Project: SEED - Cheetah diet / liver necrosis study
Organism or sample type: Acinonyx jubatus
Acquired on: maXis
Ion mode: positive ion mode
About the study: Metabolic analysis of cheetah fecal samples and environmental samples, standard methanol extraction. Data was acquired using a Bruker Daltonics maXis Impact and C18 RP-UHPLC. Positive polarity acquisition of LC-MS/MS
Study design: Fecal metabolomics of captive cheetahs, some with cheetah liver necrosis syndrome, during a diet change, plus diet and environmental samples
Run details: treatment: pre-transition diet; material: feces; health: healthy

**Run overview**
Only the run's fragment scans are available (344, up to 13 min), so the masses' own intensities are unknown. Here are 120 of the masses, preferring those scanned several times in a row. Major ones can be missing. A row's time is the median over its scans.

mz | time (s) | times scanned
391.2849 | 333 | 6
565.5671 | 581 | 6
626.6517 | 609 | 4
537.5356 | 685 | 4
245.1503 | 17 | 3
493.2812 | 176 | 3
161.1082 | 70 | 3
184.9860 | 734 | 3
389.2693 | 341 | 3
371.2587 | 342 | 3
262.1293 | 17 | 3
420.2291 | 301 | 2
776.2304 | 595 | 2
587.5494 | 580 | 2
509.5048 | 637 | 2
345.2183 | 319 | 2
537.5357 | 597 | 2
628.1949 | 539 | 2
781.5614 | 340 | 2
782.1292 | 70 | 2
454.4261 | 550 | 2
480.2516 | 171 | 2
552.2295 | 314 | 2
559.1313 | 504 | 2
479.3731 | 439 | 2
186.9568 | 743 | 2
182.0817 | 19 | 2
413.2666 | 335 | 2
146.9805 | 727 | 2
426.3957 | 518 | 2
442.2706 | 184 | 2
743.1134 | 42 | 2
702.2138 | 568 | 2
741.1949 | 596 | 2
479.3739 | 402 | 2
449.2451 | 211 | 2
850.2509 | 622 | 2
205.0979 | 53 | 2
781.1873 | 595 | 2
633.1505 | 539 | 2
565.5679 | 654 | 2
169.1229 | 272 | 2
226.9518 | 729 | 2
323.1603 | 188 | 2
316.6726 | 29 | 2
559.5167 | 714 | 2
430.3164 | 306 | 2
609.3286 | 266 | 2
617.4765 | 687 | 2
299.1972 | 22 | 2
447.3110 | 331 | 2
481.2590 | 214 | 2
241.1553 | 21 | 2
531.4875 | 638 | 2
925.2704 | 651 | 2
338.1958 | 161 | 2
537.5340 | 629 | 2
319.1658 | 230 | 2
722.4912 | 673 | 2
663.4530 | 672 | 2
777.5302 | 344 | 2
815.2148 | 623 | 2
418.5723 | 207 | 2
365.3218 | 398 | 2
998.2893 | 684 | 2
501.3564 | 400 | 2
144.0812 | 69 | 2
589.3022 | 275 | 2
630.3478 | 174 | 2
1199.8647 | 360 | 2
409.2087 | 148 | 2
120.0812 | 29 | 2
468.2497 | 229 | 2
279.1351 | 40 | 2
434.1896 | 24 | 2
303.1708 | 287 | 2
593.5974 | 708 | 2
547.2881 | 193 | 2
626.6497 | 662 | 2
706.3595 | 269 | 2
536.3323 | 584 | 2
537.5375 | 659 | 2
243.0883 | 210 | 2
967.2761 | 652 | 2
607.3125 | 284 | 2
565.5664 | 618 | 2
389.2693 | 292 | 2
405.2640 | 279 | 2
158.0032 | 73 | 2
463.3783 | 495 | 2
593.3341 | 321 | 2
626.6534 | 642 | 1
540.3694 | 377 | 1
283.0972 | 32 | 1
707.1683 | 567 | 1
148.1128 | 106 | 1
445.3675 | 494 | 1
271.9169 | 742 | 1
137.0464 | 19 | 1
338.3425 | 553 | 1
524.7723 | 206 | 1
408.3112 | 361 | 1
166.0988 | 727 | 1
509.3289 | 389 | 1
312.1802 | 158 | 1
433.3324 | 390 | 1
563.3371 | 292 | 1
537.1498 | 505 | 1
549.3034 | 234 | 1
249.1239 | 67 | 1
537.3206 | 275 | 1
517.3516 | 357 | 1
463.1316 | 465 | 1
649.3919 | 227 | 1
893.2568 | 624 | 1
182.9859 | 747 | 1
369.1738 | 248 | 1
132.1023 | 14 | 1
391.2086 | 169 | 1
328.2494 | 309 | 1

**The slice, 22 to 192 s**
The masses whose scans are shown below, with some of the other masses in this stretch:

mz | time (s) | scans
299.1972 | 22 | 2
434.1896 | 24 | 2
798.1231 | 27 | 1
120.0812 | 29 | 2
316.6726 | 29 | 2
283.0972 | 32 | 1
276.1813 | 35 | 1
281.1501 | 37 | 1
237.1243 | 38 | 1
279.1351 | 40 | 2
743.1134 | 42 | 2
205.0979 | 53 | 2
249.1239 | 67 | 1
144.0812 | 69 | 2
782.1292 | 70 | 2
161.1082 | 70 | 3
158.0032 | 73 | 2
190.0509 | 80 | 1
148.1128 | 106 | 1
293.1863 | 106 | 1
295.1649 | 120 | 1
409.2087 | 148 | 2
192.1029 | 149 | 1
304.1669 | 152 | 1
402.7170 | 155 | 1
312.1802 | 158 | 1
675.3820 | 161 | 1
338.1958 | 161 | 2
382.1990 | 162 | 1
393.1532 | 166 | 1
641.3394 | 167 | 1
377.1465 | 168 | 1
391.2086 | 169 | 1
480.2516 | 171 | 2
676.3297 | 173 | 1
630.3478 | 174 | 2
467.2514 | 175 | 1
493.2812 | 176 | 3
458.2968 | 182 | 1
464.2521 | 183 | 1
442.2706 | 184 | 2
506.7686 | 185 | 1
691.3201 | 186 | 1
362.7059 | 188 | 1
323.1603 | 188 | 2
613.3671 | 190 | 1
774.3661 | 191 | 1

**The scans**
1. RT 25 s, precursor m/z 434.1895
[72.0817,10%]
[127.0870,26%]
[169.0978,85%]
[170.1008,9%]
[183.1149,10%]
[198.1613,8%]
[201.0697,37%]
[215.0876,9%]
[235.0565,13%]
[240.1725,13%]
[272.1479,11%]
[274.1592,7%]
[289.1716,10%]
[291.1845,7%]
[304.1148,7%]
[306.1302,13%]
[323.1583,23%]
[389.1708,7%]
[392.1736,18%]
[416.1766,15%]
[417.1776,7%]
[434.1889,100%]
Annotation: Likely formula C17H31N5O4S2 ([M+H]+, ion C17H32N5O4S2+). Likely class: Carboxylic acids and derivatives.

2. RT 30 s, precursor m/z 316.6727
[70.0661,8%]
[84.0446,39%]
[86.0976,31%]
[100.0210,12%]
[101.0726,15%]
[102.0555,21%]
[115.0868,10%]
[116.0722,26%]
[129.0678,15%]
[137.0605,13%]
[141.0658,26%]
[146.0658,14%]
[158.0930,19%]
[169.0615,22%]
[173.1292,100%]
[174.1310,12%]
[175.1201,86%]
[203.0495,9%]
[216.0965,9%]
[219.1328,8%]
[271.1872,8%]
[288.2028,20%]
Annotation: Fragments with one fitting formula: 115.0868 C5H11N2O+, 102.0555 C4H8NO2+, 86.0976 C5H12N+, 84.0446 C4H6NO+, 70.0661 C4H8N+.

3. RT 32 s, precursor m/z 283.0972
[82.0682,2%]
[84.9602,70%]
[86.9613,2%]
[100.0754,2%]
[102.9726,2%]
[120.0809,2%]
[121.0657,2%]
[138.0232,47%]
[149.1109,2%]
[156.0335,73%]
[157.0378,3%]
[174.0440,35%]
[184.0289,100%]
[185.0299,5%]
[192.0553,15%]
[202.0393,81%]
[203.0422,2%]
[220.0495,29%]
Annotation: Likely calcium adduct ion: CaC11H19N2O4+.

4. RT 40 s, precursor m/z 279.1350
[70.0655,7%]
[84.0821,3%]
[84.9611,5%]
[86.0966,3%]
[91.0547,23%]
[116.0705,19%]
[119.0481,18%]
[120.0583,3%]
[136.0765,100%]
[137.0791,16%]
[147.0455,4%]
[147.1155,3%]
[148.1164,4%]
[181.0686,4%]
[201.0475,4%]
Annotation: [M+H]+ of C14H18N2O4; a weak lead is tyrosyl-proline, NC(Cc1ccc(O)cc1)C(=O)N1CCCC1C(=O)O or something close to it. A better scan would help confirm this.

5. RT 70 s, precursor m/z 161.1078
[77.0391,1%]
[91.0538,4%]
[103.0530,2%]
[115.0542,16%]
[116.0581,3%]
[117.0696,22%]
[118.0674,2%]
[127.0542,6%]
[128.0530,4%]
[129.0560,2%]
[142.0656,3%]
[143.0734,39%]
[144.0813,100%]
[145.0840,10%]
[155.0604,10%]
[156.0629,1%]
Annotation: Assigned product ions: 144.0813 C10H10N+, 117.0696 C9H9+. Likely Tryptamine, NCCc1c[nH]c2ccccc12 (C10H12N2, [M+H]+).
Structure candidates for C10H12N2 [M+H]+, most likely first:
Tryptamine, NCCc1c[nH]c2ccccc12: 83%
other: 17%

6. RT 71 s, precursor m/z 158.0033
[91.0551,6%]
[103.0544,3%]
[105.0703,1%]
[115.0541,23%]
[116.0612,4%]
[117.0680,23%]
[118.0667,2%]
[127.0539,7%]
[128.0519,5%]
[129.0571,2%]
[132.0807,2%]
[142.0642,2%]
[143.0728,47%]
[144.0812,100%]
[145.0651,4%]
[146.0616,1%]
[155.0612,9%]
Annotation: No annotation.

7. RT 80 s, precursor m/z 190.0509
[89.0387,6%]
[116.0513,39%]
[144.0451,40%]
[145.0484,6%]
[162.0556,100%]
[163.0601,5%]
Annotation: Likely Kynurenic acid, O=C(O)c1cc(=O)c2ccccc2[nH]1 (C10H7NO3, [M+H]+). Likely class: Quinolines and derivatives.
Structure candidates for C10H7NO3 [M+H]+, most likely first:
Kynurenic acid, O=C(O)c1cc(=O)c2ccccc2[nH]1: 79%
8-hydroxy-2-quinolinecarboxylic acid, O=C(O)c1ccc2cccc(O)c2n1: 5%
other: 16%

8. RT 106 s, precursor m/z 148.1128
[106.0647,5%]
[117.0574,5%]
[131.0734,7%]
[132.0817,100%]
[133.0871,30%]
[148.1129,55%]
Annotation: Likely formula C10H13N ([M+H]+, ion C10H14N+).

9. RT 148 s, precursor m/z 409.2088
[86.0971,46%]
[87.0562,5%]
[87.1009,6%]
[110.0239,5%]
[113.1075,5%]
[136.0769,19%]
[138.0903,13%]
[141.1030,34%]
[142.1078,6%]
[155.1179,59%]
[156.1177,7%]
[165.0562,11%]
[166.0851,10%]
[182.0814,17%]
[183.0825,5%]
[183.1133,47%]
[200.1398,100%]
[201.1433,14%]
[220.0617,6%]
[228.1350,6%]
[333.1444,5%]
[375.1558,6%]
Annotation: Fragment formulas: 200.1398 C9H18N3O2+, 155.1179 C8H15N2O+. [M+H]+ of C19H28N4O6; a weak lead is Asn-Leu-Tyr, CC(C)CC(NC(=O)C(N)CC(N)=O)C(=O)NC(Cc1ccc(O)cc1)C(=O)O or something close to it.
Structure candidates for C19H28N4O6 [M+H]+, most likely first:
Asn-Leu-Tyr, CC(C)CC(NC(=O)C(N)CC(N)=O)C(=O)NC(Cc1ccc(O)cc1)C(=O)O: 42%
Asn-Ile-Tyr, CCC(C)C(NC(=O)C(N)CC(N)=O)C(=O)NC(Cc1ccc(O)cc1)C(=O)O: 10%
other: 48%

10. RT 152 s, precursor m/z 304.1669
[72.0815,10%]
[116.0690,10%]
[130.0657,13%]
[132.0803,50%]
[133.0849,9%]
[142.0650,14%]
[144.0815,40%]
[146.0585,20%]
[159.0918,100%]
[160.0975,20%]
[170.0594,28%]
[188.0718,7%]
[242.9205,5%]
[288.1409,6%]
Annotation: Likely tryptophylvaline, CC(C)C(NC(=O)C(N)Cc1c[nH]c2ccccc12)C(=O)O or a close isomer (C16H21N3O3, [M+H]+).

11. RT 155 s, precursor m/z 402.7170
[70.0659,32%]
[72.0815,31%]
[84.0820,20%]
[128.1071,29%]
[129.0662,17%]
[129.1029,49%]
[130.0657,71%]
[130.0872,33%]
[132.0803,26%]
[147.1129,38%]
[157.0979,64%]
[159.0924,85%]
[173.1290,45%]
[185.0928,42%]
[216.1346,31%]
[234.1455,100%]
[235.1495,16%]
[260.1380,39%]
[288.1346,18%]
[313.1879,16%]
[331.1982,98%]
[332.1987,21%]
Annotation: Fragments with one fitting formula: 159.0924 C10H11N2+, 147.1129 C6H15N2O2+, 130.0872 C6H12NO2+, 130.0657 C9H8N+, 129.1029 C6H13N2O+.

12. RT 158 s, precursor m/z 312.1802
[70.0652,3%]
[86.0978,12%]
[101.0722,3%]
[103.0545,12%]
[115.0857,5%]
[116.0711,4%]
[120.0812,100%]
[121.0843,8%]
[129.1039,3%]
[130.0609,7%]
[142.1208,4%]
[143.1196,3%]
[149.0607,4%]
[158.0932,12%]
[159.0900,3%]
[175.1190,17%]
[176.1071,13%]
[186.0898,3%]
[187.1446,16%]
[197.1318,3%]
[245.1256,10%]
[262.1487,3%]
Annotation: Candidate ion formulas, none certain: C16H26NO5+ 0.22. Fragments with one fitting formula: 120.0812 C8H10N+, 103.0545 C8H7+.

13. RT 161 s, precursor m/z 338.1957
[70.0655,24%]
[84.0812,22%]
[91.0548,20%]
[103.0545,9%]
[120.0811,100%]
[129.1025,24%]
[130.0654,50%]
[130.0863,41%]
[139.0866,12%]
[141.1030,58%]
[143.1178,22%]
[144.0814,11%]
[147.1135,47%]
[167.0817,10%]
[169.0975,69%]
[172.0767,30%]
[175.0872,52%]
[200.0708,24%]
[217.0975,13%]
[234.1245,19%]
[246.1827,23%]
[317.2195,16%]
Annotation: Fragments with one fitting formula: 141.1030 C7H13N2O+, 130.0654 C9H8N+, 120.0811 C8H10N+, 84.0812 C5H10N+, 70.0655 C4H8N+.

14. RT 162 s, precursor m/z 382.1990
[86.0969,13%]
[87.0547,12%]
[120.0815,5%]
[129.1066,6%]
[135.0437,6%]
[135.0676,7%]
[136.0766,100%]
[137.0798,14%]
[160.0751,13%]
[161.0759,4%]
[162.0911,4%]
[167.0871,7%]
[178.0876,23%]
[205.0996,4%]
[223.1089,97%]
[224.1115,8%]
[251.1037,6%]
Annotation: [M+H]+ of C18H27N3O6; a weak lead is Ser-Tyr-Ile, CCC(C)C(NC(=O)C(Cc1ccc(O)cc1)NC(=O)C(N)CO)C(=O)O or something close to it.
Structure candidates for C18H27N3O6 [M+H]+, most likely first:
Ser-Tyr-Ile, CCC(C)C(NC(=O)C(Cc1ccc(O)cc1)NC(=O)C(N)CO)C(=O)O: 17%
Ser-Tyr-Leu, CC(C)CC(NC(=O)C(Cc1ccc(O)cc1)NC(=O)C(N)CO)C(=O)O: 13%
other: 70%

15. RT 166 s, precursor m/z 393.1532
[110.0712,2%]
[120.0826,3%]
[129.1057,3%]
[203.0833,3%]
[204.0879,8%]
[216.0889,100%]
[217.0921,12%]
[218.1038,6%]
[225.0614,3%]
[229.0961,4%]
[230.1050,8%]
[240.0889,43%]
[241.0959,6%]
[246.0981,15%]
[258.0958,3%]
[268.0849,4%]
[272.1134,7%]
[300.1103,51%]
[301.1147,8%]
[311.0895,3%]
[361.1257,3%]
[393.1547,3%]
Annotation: [M+H]+ of C16H20N6O6; best candidate, uncertain: COC(=O)NC(C(=O)OC)C(O)Cc1c(C)nc2n(C)c3nc[nH]c3c(=O)n12.
Structure candidates for C16H20N6O6 [M+H]+, most likely first:
COC(=O)NC(C(=O)OC)C(O)Cc1c(C)nc2n(C)c3nc[nH]c3c(=O)n12: 65%
COC(=O)NC(CC(O)c1c(C)nc2n(C)c3nc[nH]c3c(=O)n12)C(=O)OC (in silico): 3%
other: 32%

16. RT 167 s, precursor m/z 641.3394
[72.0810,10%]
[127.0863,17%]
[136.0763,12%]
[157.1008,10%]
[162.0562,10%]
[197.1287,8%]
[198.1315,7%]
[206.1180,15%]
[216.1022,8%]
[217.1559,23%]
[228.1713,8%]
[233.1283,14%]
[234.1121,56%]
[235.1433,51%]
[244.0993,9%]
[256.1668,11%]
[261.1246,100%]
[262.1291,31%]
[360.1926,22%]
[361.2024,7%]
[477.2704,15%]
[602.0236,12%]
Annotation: Fragments with one fitting formula: 157.1008 C12H13+, 136.0763 C8H10NO+, 72.0810 C4H10N+.

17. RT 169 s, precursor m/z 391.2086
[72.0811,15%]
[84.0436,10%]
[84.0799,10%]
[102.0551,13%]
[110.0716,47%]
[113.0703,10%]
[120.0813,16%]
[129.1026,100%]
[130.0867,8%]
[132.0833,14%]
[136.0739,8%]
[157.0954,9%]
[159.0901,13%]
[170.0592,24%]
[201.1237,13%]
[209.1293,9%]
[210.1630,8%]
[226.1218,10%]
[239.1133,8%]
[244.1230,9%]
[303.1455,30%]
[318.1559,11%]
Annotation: Fragments with one fitting formula: 120.0813 C8H10N+, 102.0551 C4H8NO2+, 72.0811 C4H10N+.

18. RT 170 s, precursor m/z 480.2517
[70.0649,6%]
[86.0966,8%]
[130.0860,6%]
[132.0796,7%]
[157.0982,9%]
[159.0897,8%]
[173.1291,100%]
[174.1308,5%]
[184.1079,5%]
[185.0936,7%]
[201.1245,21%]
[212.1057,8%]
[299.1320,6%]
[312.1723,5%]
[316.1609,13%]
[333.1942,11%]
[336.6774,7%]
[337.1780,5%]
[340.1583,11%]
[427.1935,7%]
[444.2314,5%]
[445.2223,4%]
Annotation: Fragments with one fitting formula: 86.0966 C5H12N+, 70.0649 C4H8N+.

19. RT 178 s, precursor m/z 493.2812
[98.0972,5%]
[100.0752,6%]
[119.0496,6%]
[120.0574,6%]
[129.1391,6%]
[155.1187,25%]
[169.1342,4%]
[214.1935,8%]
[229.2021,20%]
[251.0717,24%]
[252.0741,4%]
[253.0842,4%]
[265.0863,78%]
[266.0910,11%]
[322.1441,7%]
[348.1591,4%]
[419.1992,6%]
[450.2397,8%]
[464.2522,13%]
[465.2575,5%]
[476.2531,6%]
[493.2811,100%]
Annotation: [M+H]+ of C28H36N4O4; a weak lead is O=C1C2c3cc(ccc3OC2c2ccc(O)cc2)C2CC(O)=NCCCN1CCCCNCCCN2 or something close to it.
Structure candidates for C28H36N4O4 [M+H]+, most likely first:
O=C1C2c3cc(ccc3OC2c2ccc(O)cc2)C2CC(O)=NCCCN1CCCCNCCCN2: 35%
O=C1CC2NCCCNCCCCN(CCCN1)C(=O)C=Cc1ccc(O)c(c1)Oc1ccc2cc1: 12%
O=C1CC2NCCCNCCCCN(CCCN1)C(=O)C1c3c(cccc32)OC1c1ccc(O)cc1: 11%
O=C1CC2NCCCCNCCCN(CCCN1)C(=O)C1c3cc2ccc3OC1c1ccc(O)cc1: 6%
other: 36%

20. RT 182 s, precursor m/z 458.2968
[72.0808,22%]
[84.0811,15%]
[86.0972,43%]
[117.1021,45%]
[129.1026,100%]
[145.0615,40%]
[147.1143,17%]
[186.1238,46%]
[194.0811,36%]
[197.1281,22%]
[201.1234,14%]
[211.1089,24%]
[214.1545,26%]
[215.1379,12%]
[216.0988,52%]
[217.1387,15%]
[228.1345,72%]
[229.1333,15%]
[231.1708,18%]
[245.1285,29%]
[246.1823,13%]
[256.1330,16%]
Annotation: Likely formula C21H39N5O6 ([M+H]+, ion C21H40N5O6+). A better scan would help confirm this.

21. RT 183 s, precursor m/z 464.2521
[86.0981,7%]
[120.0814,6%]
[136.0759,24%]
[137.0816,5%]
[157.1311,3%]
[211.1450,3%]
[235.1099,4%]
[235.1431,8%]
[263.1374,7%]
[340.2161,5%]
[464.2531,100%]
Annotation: Likely formula C22H33N5O6 ([M+H]+, ion C22H34N5O6+). A better scan would help confirm this.
Structure candidates for C22H33N5O6 [M+H]+, most likely first:
CC(C)CC(N)C(=O)NC(CCC(N)=O)C(=O)NCC(=O)NC(Cc1ccccc1)C(=O)O (in silico): 16%
other: 84%

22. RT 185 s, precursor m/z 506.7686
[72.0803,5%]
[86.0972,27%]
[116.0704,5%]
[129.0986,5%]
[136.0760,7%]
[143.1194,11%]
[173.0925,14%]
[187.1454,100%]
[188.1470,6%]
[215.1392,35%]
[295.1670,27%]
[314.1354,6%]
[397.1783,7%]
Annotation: Fragments with one fitting formula: 173.0925 C7H13N2O3+, 86.0972 C5H12N+.

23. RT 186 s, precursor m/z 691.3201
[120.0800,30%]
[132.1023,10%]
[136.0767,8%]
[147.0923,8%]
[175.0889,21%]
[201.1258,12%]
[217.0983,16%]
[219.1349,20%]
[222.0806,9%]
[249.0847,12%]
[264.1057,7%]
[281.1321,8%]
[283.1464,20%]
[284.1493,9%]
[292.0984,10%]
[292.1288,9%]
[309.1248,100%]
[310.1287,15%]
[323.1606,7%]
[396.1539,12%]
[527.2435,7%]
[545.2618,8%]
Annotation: Fragment formulas: 309.1248 C18H17N2O3+, 283.1464 C17H19N2O2+. Best ion formula, uncertain: C33H47N4O12+.

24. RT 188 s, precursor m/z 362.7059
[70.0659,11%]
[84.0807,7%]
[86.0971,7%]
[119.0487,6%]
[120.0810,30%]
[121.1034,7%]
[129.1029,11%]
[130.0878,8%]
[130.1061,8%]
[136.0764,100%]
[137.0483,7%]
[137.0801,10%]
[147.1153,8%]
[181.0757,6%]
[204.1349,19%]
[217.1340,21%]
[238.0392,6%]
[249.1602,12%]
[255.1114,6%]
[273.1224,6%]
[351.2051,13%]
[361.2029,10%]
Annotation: Fragments with one fitting formula: 136.0764 C8H10NO+, 129.1029 C6H13N2O+, 120.0810 C8H10N+, 86.0971 C5H12N+, 70.0659 C4H8N+.

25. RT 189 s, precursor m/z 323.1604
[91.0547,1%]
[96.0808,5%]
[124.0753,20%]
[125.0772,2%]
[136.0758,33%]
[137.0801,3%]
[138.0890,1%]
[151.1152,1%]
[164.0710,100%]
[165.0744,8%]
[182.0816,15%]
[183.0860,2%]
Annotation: Best ion formula, uncertain: C16H23N2O5+.

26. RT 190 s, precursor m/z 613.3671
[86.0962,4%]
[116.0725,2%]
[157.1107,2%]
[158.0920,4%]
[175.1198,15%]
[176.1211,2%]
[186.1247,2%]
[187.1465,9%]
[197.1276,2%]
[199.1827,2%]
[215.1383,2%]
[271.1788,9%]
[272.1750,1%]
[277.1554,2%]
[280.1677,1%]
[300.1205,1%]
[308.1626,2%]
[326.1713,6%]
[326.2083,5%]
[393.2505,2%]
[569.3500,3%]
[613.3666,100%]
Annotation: Likely formula C27H48N8O8 ([M+H]+, ion C27H49N8O8+).

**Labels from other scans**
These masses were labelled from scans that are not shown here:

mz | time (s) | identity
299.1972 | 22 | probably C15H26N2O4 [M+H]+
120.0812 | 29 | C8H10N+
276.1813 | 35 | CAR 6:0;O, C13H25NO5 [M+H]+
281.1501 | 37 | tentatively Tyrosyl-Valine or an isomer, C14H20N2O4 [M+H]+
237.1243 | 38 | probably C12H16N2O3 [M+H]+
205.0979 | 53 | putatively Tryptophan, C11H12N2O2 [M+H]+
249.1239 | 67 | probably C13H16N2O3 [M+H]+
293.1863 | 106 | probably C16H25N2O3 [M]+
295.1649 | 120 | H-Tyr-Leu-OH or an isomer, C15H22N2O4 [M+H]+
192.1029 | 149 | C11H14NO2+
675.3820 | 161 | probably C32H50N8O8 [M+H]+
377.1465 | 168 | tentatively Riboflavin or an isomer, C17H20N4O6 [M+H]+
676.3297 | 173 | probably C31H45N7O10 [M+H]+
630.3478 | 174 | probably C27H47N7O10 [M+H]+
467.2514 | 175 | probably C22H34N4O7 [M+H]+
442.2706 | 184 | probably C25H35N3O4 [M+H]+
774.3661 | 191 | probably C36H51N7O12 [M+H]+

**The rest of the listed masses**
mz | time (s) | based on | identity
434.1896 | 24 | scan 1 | probably C17H31N5O4S2 [M+H]+
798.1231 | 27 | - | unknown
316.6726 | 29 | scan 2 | unknown
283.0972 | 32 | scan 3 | probably a calcium adduct ion
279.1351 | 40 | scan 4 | tentatively tyrosyl-proline or an isomer, C14H18N2O4 [M+H]+
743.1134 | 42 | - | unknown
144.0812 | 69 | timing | probably [M+H-NH3]+ of the molecule that gives 161.1082 (likely Tryptamine)
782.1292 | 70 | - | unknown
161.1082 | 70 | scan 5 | likely Tryptamine, C10H12N2 [M+H]+
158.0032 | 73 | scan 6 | unknown
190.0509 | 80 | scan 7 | likely Kynurenic acid, C10H7NO3 [M+H]+
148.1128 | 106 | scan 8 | probably C10H13N [M+H]+
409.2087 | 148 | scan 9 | tentatively Asn-Leu-Tyr or an isomer, C19H28N4O6 [M+H]+
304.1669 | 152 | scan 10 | likely tryptophylvaline or an isomer, C16H21N3O3 [M+H]+
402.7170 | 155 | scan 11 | unknown
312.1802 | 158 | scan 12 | unknown
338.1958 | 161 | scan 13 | unknown
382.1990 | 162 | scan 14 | tentatively Ser-Tyr-Ile or an isomer, C18H27N3O6 [M+H]+
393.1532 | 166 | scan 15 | tentatively COC(=O)NC(C(=O)OC)C(O)Cc1c(C)nc2n(C)c3nc[nH]c3c(=O)n12, C16H20N6O6 [M+H]+
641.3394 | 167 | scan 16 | unknown
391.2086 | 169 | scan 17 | unknown
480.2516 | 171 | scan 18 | unknown
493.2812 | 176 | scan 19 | tentatively O=C1C2c3cc(ccc3OC2c2ccc(O)cc2)C2CC(O)=NCCCN1CCCCNCCCN2 or an isomer, C28H36N4O4 [M+H]+
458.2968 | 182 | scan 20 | probably C21H39N5O6 [M+H]+
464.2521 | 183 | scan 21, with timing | probably C22H33N5O6 [M+H]+, though it may just be [M+Na]+ of the molecule that gives 442.2706 (C25H35N3O4)
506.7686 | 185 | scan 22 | unknown
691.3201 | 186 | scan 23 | tentatively C33H47N4O12+
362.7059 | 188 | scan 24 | unknown
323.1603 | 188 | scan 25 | tentatively C16H23N2O5+
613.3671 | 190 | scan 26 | probably C27H48N8O8 [M+H]+

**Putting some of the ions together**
- At 70 s, 2 masses probably come from one molecule, likely Tryptamine (C10H12N2): 161.1082 [M+H]+ and 144.0812 [M+H-NH3]+.